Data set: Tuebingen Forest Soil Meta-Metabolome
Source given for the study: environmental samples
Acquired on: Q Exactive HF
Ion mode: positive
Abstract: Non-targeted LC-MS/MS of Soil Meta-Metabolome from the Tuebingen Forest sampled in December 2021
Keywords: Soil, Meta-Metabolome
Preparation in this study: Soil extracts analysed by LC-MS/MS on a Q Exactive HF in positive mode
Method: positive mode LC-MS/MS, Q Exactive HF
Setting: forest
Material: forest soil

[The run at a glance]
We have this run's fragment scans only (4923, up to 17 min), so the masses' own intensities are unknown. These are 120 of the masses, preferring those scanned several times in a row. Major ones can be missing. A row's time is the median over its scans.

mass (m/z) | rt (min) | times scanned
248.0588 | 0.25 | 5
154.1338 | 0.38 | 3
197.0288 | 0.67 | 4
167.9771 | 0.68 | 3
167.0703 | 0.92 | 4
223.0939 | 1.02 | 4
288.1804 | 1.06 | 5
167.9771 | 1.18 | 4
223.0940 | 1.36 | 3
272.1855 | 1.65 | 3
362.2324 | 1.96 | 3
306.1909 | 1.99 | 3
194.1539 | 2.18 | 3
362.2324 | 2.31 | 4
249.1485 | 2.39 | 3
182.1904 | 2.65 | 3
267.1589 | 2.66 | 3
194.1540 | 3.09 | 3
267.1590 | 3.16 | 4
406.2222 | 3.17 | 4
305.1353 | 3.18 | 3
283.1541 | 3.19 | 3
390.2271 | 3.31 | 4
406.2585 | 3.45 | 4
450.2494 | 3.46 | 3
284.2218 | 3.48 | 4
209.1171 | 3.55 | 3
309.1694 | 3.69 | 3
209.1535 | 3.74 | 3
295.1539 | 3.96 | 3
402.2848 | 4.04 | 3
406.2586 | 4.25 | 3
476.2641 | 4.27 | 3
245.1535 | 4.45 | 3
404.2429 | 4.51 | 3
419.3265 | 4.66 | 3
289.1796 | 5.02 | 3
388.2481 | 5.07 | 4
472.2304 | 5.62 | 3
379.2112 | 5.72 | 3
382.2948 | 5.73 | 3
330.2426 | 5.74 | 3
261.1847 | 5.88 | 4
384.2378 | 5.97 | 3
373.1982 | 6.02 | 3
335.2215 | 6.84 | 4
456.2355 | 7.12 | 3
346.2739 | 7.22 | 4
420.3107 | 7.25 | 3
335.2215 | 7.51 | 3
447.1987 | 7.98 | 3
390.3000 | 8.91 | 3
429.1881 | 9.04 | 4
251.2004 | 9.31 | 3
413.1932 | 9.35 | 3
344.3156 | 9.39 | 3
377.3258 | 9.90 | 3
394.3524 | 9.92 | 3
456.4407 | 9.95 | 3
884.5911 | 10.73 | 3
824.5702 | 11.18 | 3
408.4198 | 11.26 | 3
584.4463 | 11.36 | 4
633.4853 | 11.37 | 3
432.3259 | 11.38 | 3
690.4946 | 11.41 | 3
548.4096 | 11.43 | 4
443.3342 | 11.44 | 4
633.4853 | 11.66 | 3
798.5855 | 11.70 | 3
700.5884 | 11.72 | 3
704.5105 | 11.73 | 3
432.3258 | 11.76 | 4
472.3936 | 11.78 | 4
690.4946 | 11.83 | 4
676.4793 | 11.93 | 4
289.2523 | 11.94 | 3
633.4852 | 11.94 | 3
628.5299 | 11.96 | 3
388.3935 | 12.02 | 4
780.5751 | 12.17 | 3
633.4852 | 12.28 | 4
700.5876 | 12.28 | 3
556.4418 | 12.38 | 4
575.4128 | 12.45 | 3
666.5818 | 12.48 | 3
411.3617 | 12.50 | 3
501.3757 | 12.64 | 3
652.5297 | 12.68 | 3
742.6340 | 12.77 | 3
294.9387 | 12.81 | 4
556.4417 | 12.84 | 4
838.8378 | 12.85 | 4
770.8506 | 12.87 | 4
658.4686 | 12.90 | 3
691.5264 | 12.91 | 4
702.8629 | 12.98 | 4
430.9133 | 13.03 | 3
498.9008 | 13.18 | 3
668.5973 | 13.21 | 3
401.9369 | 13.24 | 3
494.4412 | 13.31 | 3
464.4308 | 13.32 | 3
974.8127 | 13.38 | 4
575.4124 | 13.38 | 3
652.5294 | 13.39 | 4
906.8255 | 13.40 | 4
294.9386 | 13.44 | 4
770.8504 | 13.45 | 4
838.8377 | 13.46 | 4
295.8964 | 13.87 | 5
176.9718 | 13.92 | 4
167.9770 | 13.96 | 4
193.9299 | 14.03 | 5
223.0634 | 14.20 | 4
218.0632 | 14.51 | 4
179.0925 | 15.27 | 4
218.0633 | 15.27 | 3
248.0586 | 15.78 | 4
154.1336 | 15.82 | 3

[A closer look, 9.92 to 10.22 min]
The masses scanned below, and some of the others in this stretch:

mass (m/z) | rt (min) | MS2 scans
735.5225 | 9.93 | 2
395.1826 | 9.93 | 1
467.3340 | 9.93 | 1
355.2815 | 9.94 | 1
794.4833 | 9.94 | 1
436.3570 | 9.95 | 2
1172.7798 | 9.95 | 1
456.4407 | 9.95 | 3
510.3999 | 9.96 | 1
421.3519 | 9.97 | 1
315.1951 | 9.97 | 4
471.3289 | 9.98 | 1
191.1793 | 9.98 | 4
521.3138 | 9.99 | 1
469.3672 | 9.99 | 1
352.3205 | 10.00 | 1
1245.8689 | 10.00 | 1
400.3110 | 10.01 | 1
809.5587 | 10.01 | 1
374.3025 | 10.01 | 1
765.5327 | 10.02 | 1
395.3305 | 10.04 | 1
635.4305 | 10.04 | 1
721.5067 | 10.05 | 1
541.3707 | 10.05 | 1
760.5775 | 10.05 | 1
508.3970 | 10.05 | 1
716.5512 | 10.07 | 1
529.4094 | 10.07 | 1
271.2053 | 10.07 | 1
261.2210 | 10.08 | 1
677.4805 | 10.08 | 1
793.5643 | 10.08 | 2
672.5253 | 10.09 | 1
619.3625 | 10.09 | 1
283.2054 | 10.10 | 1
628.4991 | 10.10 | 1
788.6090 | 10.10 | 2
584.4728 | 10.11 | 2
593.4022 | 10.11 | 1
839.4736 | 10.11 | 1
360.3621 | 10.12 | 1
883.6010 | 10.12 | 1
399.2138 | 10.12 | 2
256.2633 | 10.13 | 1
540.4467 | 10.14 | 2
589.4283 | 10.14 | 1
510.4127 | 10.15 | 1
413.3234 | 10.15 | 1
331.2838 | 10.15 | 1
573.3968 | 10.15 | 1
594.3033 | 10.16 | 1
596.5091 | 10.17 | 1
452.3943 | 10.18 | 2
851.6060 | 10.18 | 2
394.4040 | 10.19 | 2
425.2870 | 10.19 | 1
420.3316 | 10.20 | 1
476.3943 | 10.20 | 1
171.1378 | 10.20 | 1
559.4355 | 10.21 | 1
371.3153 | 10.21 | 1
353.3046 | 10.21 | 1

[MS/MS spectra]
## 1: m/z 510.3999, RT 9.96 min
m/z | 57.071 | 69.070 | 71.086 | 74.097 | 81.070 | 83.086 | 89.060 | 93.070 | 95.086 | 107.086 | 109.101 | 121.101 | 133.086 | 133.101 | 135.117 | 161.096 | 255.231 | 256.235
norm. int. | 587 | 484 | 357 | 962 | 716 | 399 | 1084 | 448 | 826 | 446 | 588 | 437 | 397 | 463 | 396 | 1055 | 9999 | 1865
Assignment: Best ion formula, uncertain: C26H56NO8+. This spectrum alone may not be enough to confirm it. (p = 0.63).
Fragment ions: 57.071 C4H9+; 69.070 C5H9+; 81.070 C6H9+; 89.060 C4H9O2+; 93.070 C7H9+; 95.086 C7H11+; 107.086 C8H11+; 109.101 C8H13+; 161.096 C11H13O+; 255.231 C16H31O2+

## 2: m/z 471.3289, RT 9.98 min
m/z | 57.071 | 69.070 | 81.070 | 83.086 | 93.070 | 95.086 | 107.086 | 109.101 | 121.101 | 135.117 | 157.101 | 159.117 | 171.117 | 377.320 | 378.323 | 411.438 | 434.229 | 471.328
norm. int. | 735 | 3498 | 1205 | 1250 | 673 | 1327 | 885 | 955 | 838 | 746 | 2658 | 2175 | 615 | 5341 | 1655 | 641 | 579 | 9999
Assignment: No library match. No confident formula. Small ions: 109.101 C8H13+, 107.086 C8H11+, 95.086 C7H11+, 93.070 C7H9+, 83.086 C6H11+, 81.070 C6H9+.

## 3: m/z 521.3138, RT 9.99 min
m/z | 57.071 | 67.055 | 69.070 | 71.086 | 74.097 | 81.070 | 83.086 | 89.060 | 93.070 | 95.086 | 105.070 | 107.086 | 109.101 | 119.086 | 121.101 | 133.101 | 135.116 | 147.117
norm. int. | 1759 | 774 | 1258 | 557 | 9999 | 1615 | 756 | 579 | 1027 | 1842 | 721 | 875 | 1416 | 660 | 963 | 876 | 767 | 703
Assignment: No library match. No confident formula. Small ions: 119.086 C9H11+, 109.101 C8H13+, 107.086 C8H11+, 105.070 C8H9+, 95.086 C7H11+, 93.070 C7H9+, 89.060 C4H9O2+, 83.086 C6H11+, 81.070 C6H9+, 74.097 C4H12N+, 71.086 C5H11+, 67.055 C5H7+.

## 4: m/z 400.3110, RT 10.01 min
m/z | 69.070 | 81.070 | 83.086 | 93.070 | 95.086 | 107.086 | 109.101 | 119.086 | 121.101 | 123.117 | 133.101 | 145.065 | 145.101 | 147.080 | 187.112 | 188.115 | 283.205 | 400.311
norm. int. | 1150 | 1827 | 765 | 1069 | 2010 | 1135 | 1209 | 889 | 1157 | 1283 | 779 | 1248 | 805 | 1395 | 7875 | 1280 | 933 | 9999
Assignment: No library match. No confident formula. Small ions: 145.065 C10H9O+, 119.086 C9H11+, 109.101 C8H13+, 107.086 C8H11+, 95.086 C7H11+, 93.070 C7H9+, 83.086 C6H11+, 81.070 C6H9+, 69.070 C5H9+.

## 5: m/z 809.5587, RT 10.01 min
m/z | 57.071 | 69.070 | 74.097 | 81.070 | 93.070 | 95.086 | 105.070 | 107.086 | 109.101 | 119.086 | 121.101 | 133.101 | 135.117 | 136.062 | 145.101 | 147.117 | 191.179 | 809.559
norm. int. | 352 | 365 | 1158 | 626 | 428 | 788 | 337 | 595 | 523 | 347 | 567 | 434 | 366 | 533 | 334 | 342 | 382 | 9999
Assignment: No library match. No confident formula. Small ions: 136.062 C5H6N5+, 119.086 C9H11+, 109.101 C8H13+, 107.086 C8H11+, 105.070 C8H9+, 95.086 C7H11+, 93.070 C7H9+, 81.070 C6H9+, 74.097 C4H12N+, 69.070 C5H9+.

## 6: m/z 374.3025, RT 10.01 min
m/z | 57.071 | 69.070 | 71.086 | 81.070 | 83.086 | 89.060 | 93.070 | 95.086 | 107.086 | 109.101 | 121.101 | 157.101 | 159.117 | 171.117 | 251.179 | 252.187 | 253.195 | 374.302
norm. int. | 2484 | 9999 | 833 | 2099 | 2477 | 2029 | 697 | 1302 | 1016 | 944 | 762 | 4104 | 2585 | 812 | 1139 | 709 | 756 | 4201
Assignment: Composition C22H41NNaO2+; not identified further. This ion alone may not settle the call. (p = 0.96).
Fragment ions: 57.071 C4H9+; 69.070 C5H9+; 71.086 C5H11+; 81.070 C6H9+; 83.086 C6H11+; 93.070 C7H9+; 95.086 C7H11+; 107.086 C8H11+; 109.101 C8H13+; 374.302 C22H41NNaO2+ (precursor)

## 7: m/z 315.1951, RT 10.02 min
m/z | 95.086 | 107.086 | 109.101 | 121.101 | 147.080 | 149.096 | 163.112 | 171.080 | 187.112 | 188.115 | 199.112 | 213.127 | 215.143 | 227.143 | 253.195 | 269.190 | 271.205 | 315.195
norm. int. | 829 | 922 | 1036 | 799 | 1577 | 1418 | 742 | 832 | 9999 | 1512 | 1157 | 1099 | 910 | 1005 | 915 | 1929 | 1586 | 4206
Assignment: [M+H]+ of C20H26O3. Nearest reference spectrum 1,4a-dimethyl-9-oxo-7-propan-2-yl-3,4,10,10a-tetrahydro-2H-phenanthrene-1-carboxylic acid, CC(C)c1ccc2c(c1)C(=O)CC1C(C)(C(=O)O)CCCC21C; the fit is partial, so an isomer is as likely. Class: Lipids and lipid-like molecules > Prenol lipids.
Fragment ions: 107.086 C8H11+; 109.101 C8H13+; 149.096 C10H13O+; 163.112 C11H15O+; 171.080 C12H11O+; 187.112 C13H15O+; 199.112 C14H15O+; 213.127 C15H17O+; 227.143 C16H19O+ (C4H8O2 lost); 269.190 C19H25O+ (CH2O2 lost); 315.195 C20H27O3+ (precursor)

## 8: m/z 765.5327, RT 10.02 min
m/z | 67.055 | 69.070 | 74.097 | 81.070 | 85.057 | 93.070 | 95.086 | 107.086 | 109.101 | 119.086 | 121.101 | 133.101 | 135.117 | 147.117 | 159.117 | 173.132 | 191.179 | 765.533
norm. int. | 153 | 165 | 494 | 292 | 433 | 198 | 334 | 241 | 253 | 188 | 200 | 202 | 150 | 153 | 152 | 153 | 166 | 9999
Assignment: C38H78NaO13+; most likely C38H78O13 as [M+Na]+. No structure assigned. This ion alone may not settle the call. (p = 0.75).
Fragment ions: 67.055 C5H7+; 69.070 C5H9+; 81.070 C6H9+; 93.070 C7H9+; 95.086 C7H11+; 107.086 C8H11+; 109.101 C8H13+; 119.086 C9H11+; 191.179 C14H23+; 765.533 C38H78NaO13+ (precursor)

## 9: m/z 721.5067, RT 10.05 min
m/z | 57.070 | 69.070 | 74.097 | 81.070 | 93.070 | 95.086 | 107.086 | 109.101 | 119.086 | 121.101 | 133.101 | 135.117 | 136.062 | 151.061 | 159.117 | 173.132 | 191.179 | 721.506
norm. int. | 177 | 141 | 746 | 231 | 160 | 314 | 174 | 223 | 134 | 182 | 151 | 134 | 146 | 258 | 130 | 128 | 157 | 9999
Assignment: Best ion formula, uncertain: C36H74NaO12+. This ion alone may not settle the call. (p = 0.73).
Fragment ions: 57.070 C4H9+; 69.070 C5H9+; 81.070 C6H9+; 93.070 C7H9+; 95.086 C7H11+; 107.086 C8H11+; 109.101 C8H13+; 119.086 C9H11+; 191.179 C14H23+; 721.506 C36H74NaO12+ (precursor)

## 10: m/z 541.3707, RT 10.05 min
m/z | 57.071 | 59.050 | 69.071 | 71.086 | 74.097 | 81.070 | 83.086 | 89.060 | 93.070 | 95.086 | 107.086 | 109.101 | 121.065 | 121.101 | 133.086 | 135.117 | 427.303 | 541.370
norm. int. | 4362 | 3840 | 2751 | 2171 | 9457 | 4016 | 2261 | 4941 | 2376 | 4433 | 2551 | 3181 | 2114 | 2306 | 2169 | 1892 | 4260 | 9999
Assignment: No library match. No confident formula. Small ions: 121.065 C8H9O+, 109.101 C8H13+, 107.086 C8H11+, 95.086 C7H11+, 93.070 C7H9+, 89.060 C4H9O2+, 83.086 C6H11+, 81.070 C6H9+, 74.097 C4H12N+.

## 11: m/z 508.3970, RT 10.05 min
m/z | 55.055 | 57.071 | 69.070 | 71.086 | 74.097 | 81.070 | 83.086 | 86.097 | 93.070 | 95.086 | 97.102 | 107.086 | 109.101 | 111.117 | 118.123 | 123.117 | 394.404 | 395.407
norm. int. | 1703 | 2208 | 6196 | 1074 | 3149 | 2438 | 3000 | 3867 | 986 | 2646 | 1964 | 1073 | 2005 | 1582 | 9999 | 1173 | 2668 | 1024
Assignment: Best ion formula, uncertain: C28H55NNaO5+. This ion alone may not settle the call. (p = 0.62).
Fragment ions: 55.055 C4H7+; 57.071 C4H9+; 69.070 C5H9+; 71.086 C5H11+; 74.097 C4H12N+; 81.070 C6H9+; 83.086 C6H11+; 86.097 C5H12N+; 93.070 C7H9+; 95.086 C7H11+; 97.102 C7H13+; 107.086 C8H11+; 109.101 C8H13+; 111.117 C8H15+; 118.123 C6H16NO+

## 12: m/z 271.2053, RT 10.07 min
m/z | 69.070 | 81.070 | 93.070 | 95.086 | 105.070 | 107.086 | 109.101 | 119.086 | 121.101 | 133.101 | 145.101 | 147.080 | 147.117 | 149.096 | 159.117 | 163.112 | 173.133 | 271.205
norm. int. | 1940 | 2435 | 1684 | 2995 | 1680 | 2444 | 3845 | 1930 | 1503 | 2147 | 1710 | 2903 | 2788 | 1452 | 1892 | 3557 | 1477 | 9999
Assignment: Composition C19H27O+; not identified further. (p = 1.00).
Fragment ions: 69.070 C5H9+; 81.070 C6H9+; 93.070 C7H9+; 95.086 C7H11+; 105.070 C8H9+; 107.086 C8H11+; 109.101 C8H13+; 119.086 C9H11+; 149.096 C10H13O+; 163.112 C11H15O+; 271.205 C19H27O+ (precursor)

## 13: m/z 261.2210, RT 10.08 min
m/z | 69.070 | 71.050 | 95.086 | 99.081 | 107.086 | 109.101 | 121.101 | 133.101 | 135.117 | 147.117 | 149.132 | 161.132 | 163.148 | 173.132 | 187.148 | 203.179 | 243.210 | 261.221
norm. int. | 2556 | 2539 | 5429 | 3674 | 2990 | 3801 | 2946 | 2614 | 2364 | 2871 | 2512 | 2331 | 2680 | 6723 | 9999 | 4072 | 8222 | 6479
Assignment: Composition C18H29O+; not identified further. (p = 1.00).
Fragment ions: 69.070 C5H9+; 71.050 C4H7O+; 95.086 C7H11+; 99.081 C6H11O+; 107.086 C8H11+; 109.101 C8H13+; 149.132 C11H17+; 161.132 C12H17+; 163.148 C12H19+ (C6H10O lost); 187.148 C14H19+ (C4H10O lost); 203.179 C15H23+ (C3H6O lost); 243.210 C18H27+ (H2O lost); 261.221 C18H29O+ (precursor)

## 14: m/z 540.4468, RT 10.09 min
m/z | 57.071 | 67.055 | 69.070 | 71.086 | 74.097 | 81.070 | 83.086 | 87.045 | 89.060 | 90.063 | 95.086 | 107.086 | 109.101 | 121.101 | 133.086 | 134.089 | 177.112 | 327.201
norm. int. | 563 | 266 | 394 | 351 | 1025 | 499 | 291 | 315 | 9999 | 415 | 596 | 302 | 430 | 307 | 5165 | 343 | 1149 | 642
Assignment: C28H62NO8+; most likely C28H58O8 as [M+NH4]+. No structure assigned. (p = 0.90). Likely class: Organooxygen compounds.
Candidates for C28H58O8 [M+NH4]+, with the chance of each: 38% CCCCCCCCCCCCCCOCCOCCOCCOCCOCCOCCOCCO; 8% CCCCCCCCCCCCC(C)OCCOCCOCCOCCOCCOCCOCCO (in silico); 54% other
Fragment ions: 57.071 C4H9+; 81.070 C6H9+; 95.086 C7H11+; 109.101 C8H13+; 327.201 C14H31O8+

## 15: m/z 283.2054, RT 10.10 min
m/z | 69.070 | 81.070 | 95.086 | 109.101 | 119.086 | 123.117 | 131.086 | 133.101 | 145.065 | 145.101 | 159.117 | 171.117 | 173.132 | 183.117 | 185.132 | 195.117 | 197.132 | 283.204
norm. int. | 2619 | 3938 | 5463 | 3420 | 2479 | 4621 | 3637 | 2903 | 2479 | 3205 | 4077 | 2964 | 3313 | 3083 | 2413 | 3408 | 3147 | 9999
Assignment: Composition C20H27O+; not identified further. (p = 0.99). Likely class: Prenol lipids.
Fragment ions: 69.070 C5H9+; 81.070 C6H9+; 95.086 C7H11+; 109.101 C8H13+; 119.086 C9H11+; 145.065 C10H9O+; 183.117 C14H15+; 185.132 C14H17+ (C6H10O lost); 195.117 C15H15+ (C5H12O lost); 197.132 C15H17+ (C5H10O lost); 283.204 C20H27O+ (precursor)

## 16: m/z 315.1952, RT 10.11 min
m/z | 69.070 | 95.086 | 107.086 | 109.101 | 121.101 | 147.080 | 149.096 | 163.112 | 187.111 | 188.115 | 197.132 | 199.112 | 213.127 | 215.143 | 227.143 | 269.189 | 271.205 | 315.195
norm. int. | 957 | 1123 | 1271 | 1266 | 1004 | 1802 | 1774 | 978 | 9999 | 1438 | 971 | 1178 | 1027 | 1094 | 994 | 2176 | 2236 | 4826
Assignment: Composition C20H27O3+; not identified further. (p = 1.00). Likely class: Prenol lipids.
Fragment ions: 69.070 C5H9+; 95.086 C7H11+; 107.086 C8H11+; 109.101 C8H13+; 149.096 C10H13O+; 163.112 C11H15O+; 187.111 C13H15O+; 197.132 C15H17+; 199.112 C14H15O+; 213.127 C15H17O+; 215.143 C15H19O+; 227.143 C16H19O+ (C4H8O2 lost); 315.195 C20H27O3+ (precursor)

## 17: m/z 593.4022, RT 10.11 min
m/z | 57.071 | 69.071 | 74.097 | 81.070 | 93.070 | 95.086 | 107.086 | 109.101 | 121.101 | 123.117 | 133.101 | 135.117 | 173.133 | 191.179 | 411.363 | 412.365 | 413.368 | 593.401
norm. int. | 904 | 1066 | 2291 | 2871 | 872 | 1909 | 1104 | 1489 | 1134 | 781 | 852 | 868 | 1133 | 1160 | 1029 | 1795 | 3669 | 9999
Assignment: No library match. No confident formula. Small ions: 109.101 C8H13+, 107.086 C8H11+, 95.086 C7H11+, 93.070 C7H9+, 81.070 C6H9+, 74.097 C4H12N+.

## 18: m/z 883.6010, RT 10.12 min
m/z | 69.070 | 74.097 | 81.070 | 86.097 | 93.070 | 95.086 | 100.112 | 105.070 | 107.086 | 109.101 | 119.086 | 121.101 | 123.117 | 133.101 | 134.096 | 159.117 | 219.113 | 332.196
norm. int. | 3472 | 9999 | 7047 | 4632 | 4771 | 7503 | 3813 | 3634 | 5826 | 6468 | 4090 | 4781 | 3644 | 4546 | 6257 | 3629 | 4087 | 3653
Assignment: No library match. No confident formula. Small ions: 134.096 C9H12N+, 119.086 C9H11+, 109.101 C8H13+, 107.086 C8H11+, 105.070 C8H9+, 100.112 C6H14N+, 95.086 C7H11+, 93.070 C7H9+, 86.097 C5H12N+, 81.070 C6H9+, 74.097 C4H12N+.

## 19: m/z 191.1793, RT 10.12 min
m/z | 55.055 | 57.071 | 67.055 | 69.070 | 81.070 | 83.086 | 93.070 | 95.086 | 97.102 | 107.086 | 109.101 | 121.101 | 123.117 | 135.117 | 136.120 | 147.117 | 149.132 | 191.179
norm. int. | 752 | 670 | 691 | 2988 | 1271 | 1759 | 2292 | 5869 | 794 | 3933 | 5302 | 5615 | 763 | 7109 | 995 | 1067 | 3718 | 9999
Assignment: Composition C14H23+; not identified further. (p = 1.00).
Fragment ions: 55.055 C4H7+; 57.071 C4H9+; 67.055 C5H7+; 69.070 C5H9+; 81.070 C6H9+; 83.086 C6H11+; 93.070 C7H9+ (C7H14 lost); 95.086 C7H11+ (C7H12 lost); 97.102 C7H13+ (C7H10 lost); 107.086 C8H11+ (C6H12 lost); 109.101 C8H13+ (C6H10 lost); 149.132 C11H17+ (C3H6 lost); 191.179 C14H23+ (precursor)

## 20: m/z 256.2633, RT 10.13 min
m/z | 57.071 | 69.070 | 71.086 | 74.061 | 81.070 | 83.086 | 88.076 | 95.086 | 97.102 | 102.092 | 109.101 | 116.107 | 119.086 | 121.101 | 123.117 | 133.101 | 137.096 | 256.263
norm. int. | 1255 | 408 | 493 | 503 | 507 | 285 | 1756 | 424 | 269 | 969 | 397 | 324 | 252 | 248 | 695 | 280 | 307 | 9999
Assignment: Composition C16H34NO+; not identified further. Possibly formed in the source. (p = 1.00).
Fragment ions: 57.071 C4H9+; 69.070 C5H9+; 71.086 C5H11+; 74.061 C3H8NO+; 81.070 C6H9+; 83.086 C6H11+; 88.076 C4H10NO+; 95.086 C7H11+; 97.102 C7H13+; 102.092 C5H12NO+; 109.101 C8H13+; 116.107 C6H14NO+; 256.263 C16H34NO+ (precursor)

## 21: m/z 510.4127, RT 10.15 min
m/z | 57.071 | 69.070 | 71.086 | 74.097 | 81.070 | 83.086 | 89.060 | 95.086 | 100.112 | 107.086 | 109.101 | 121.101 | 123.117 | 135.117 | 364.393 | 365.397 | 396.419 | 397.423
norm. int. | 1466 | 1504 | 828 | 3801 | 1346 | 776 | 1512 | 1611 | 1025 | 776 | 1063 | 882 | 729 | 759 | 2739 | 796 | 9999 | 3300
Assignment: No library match. No confident formula. Small ions: 109.101 C8H13+, 107.086 C8H11+, 100.112 C6H14N+, 95.086 C7H11+, 89.060 C4H9O2+, 83.086 C6H11+, 81.070 C6H9+, 74.097 C4H12N+, 71.086 C5H11+, 69.070 C5H9+.

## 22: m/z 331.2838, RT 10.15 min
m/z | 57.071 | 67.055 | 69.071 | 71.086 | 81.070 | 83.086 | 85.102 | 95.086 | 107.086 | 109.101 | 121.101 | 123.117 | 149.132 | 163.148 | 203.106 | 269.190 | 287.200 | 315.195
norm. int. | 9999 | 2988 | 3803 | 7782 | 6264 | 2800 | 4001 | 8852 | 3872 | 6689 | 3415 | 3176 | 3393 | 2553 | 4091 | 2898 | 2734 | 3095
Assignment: Probably MG 16:0, C19H38O4, as [M+H]+. (p = 0.80).
Fragment ions: 57.071 C4H9+; 67.055 C5H7+; 69.071 C5H9+; 71.086 C5H11+; 81.070 C6H9+; 83.086 C6H11+; 85.102 C6H13+; 95.086 C7H11+; 107.086 C8H11+; 109.101 C8H13+; 149.132 C11H17+; 163.148 C12H19+

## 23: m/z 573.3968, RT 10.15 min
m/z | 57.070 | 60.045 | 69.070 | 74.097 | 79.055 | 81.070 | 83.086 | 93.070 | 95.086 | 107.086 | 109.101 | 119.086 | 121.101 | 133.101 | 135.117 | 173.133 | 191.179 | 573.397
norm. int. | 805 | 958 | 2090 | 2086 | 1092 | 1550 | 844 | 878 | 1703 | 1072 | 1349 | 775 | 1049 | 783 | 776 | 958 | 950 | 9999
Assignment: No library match. No confident formula. Small ions: 119.086 C9H11+, 109.101 C8H13+, 107.086 C8H11+, 95.086 C7H11+, 93.070 C7H9+, 83.086 C6H11+, 81.070 C6H9+, 79.055 C6H7+, 74.097 C4H12N+.

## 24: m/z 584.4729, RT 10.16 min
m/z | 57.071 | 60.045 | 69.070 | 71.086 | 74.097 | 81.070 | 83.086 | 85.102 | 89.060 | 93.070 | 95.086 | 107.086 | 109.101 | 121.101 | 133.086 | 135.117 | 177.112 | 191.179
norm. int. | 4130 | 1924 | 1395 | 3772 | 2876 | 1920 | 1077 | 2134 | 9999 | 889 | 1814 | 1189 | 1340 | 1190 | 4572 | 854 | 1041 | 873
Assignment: Composition C30H66NO9+; not identified further. (p = 0.99). Likely class: Organooxygen compounds.
Fragment ions: 57.071 C4H9+; 69.070 C5H9+; 71.086 C5H11+; 81.070 C6H9+; 83.086 C6H11+; 85.102 C6H13+; 89.060 C4H9O2+; 93.070 C7H9+; 95.086 C7H11+; 107.086 C8H11+; 109.101 C8H13+; 177.112 C8H17O4+; 191.179 C14H23+

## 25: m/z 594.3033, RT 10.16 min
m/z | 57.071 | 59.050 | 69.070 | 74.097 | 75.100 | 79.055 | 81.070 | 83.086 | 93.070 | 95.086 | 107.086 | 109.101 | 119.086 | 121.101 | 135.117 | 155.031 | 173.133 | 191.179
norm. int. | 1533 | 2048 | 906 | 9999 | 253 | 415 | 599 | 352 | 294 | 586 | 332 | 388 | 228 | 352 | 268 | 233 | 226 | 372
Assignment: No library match. Formula candidates: C27H49NO11P+ 0.33; C32H45NNaO8+ 0.24. Small ions: 95.086 C7H11+, 81.070 C6H9+, 74.097 C4H12N+, 69.070 C5H9+.

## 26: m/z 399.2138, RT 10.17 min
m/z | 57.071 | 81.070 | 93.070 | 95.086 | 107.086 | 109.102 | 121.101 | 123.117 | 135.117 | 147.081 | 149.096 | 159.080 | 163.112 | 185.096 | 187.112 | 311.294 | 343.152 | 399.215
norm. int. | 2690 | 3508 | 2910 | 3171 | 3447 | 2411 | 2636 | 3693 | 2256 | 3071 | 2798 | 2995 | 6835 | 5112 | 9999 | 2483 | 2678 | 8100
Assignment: C22H32NaO5+; most likely C22H32O5 as [M+Na]+. No structure assigned. (p = 0.94).
Fragment ions: 57.071 C4H9+; 81.070 C6H9+; 93.070 C7H9+; 95.086 C7H11+; 107.086 C8H11+; 109.102 C8H13+; 149.096 C10H13O+; 159.080 C11H11O+; 163.112 C11H15O+; 185.096 C13H13O+; 187.112 C13H15O+; 343.152 C18H24NaO5+ (C4H8 lost); 399.215 C22H32NaO5+ (precursor)

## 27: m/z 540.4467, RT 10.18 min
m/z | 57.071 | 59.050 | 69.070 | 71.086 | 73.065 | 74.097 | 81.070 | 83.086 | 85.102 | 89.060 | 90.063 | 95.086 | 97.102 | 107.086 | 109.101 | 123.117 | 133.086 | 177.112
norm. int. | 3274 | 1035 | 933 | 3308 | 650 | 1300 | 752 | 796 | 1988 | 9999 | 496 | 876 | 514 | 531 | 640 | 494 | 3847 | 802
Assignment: C28H62NO8+; most likely C28H58O8 as [M+NH4]+. No structure assigned. (p = 0.93). Likely class: Organooxygen compounds.
Candidates for C28H58O8 [M+NH4]+, with the chance of each: 53% CCCCCCCCCCCCCCOCCOCCOCCOCCOCCOCCOCCO; 47% other
Fragment ions: 57.071 C4H9+; 59.050 C3H7O+; 69.070 C5H9+; 71.086 C5H11+; 73.065 C4H9O+; 81.070 C6H9+; 83.086 C6H11+; 85.102 C6H13+; 95.086 C7H11+; 97.102 C7H13+; 107.086 C8H11+; 109.101 C8H13+

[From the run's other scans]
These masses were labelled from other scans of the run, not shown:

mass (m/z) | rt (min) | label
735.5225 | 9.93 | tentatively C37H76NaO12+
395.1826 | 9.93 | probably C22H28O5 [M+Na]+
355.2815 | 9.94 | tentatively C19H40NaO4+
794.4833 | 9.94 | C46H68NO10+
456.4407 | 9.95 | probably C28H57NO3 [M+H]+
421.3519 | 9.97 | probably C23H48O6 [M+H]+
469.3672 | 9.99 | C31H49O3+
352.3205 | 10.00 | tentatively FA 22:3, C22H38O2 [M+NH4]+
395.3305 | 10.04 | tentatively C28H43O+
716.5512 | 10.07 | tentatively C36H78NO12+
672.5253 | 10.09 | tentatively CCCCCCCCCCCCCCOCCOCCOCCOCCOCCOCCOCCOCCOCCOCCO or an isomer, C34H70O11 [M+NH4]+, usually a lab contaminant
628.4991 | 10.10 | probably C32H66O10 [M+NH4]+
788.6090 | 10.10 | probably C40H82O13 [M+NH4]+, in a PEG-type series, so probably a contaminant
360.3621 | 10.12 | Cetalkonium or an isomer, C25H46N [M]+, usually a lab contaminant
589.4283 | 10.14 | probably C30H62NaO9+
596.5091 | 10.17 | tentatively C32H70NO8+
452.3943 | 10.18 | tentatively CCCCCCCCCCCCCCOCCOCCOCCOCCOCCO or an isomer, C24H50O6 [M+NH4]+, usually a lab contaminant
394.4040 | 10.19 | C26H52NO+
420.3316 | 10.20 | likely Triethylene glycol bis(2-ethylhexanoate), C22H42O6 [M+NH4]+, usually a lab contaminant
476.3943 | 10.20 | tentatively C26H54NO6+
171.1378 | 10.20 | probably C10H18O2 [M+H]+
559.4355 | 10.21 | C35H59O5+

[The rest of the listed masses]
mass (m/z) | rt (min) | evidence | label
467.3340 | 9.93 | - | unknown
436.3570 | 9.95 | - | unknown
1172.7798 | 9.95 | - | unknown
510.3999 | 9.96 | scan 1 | tentatively C26H56NO8+
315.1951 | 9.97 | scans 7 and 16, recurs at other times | tentatively 1,4a-dimethyl-9-oxo-7-propan-2-yl-3,4,10,10a-tetrahydro-2H-phenanthrene-1-carboxylic acid or an isomer, C20H26O3 [M+H]+ (perhaps background, or a peak's tail)
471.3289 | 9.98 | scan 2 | unknown
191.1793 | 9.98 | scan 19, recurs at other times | C14H23+ (perhaps background, or a peak's tail)
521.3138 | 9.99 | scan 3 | unknown
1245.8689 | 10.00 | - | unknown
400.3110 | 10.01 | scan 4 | unknown
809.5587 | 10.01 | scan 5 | unknown
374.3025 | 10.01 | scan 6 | probably C22H41NNaO2+
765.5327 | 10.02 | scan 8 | probably C38H78O13 [M+Na]+
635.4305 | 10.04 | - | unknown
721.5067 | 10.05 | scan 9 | tentatively C36H74NaO12+
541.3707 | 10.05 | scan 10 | unknown
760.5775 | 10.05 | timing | probably [M+NH4]+ of the molecule that gives 765.5327 (C38H78O13)
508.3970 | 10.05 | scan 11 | tentatively C28H55NNaO5+
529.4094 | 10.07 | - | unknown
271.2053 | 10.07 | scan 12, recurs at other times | C19H27O+ (perhaps background, or a peak's tail)
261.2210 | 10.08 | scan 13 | C18H29O+
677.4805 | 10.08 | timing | probably [M+Na]+ of the molecule that gives 672.5253 (C34H70O11), usually a lab contaminant
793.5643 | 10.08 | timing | probably [M+Na]+ of the molecule that gives 788.6090 (C40H82O13), in a PEG-type series, so probably a contaminant
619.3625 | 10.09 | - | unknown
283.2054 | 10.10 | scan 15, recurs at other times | C20H27O+ (perhaps background, or a peak's tail)
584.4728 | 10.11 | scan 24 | C30H66NO9+
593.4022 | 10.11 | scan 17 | unknown
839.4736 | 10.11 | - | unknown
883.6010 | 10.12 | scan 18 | unknown
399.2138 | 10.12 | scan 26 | probably C22H32O5 [M+Na]+
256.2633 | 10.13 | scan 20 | C16H34NO+
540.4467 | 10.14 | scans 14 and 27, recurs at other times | probably C28H58O8 [M+NH4]+ (perhaps background, or a peak's tail)
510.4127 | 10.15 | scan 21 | unknown
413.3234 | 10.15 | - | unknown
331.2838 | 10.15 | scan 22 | likely MG 16:0, C19H38O4 [M+H]+
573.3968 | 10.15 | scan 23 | unknown
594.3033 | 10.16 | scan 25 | unknown
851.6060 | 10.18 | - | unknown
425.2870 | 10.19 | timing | probably [M+Na]+ of the molecule that gives 420.3316 (likely Triethylene glycol bis(2-ethylhexanoate)), usually a lab contaminant
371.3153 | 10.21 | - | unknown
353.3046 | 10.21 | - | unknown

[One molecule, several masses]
- At 10.02 min, 2 masses probably come from one molecule, C38H78O13: 765.5327 [M+Na]+ and 760.5775 [M+NH4]+.
- At 10.09 min, 2 masses probably come from one molecule, tentatively CCCCCCCCCCCCCCOCCOCCOCCOCCOCCOCCOCCOCCOCCOCCO or an isomer (C34H70O11), usually a lab contaminant: 672.5253 [M+NH4]+ and 677.4805 [M+Na]+.
- At 10.10 min, 2 masses probably come from one molecule, C40H82O13, in a PEG-type series, so probably a contaminant: 788.6090 [M+NH4]+ and 793.5643 [M+Na]+.
- At 10.20 min, 2 masses probably come from one molecule, likely Triethylene glycol bis(2-ethylhexanoate) (C22H42O6), usually a lab contaminant: 420.3316 [M+NH4]+ and 425.2870 [M+Na]+.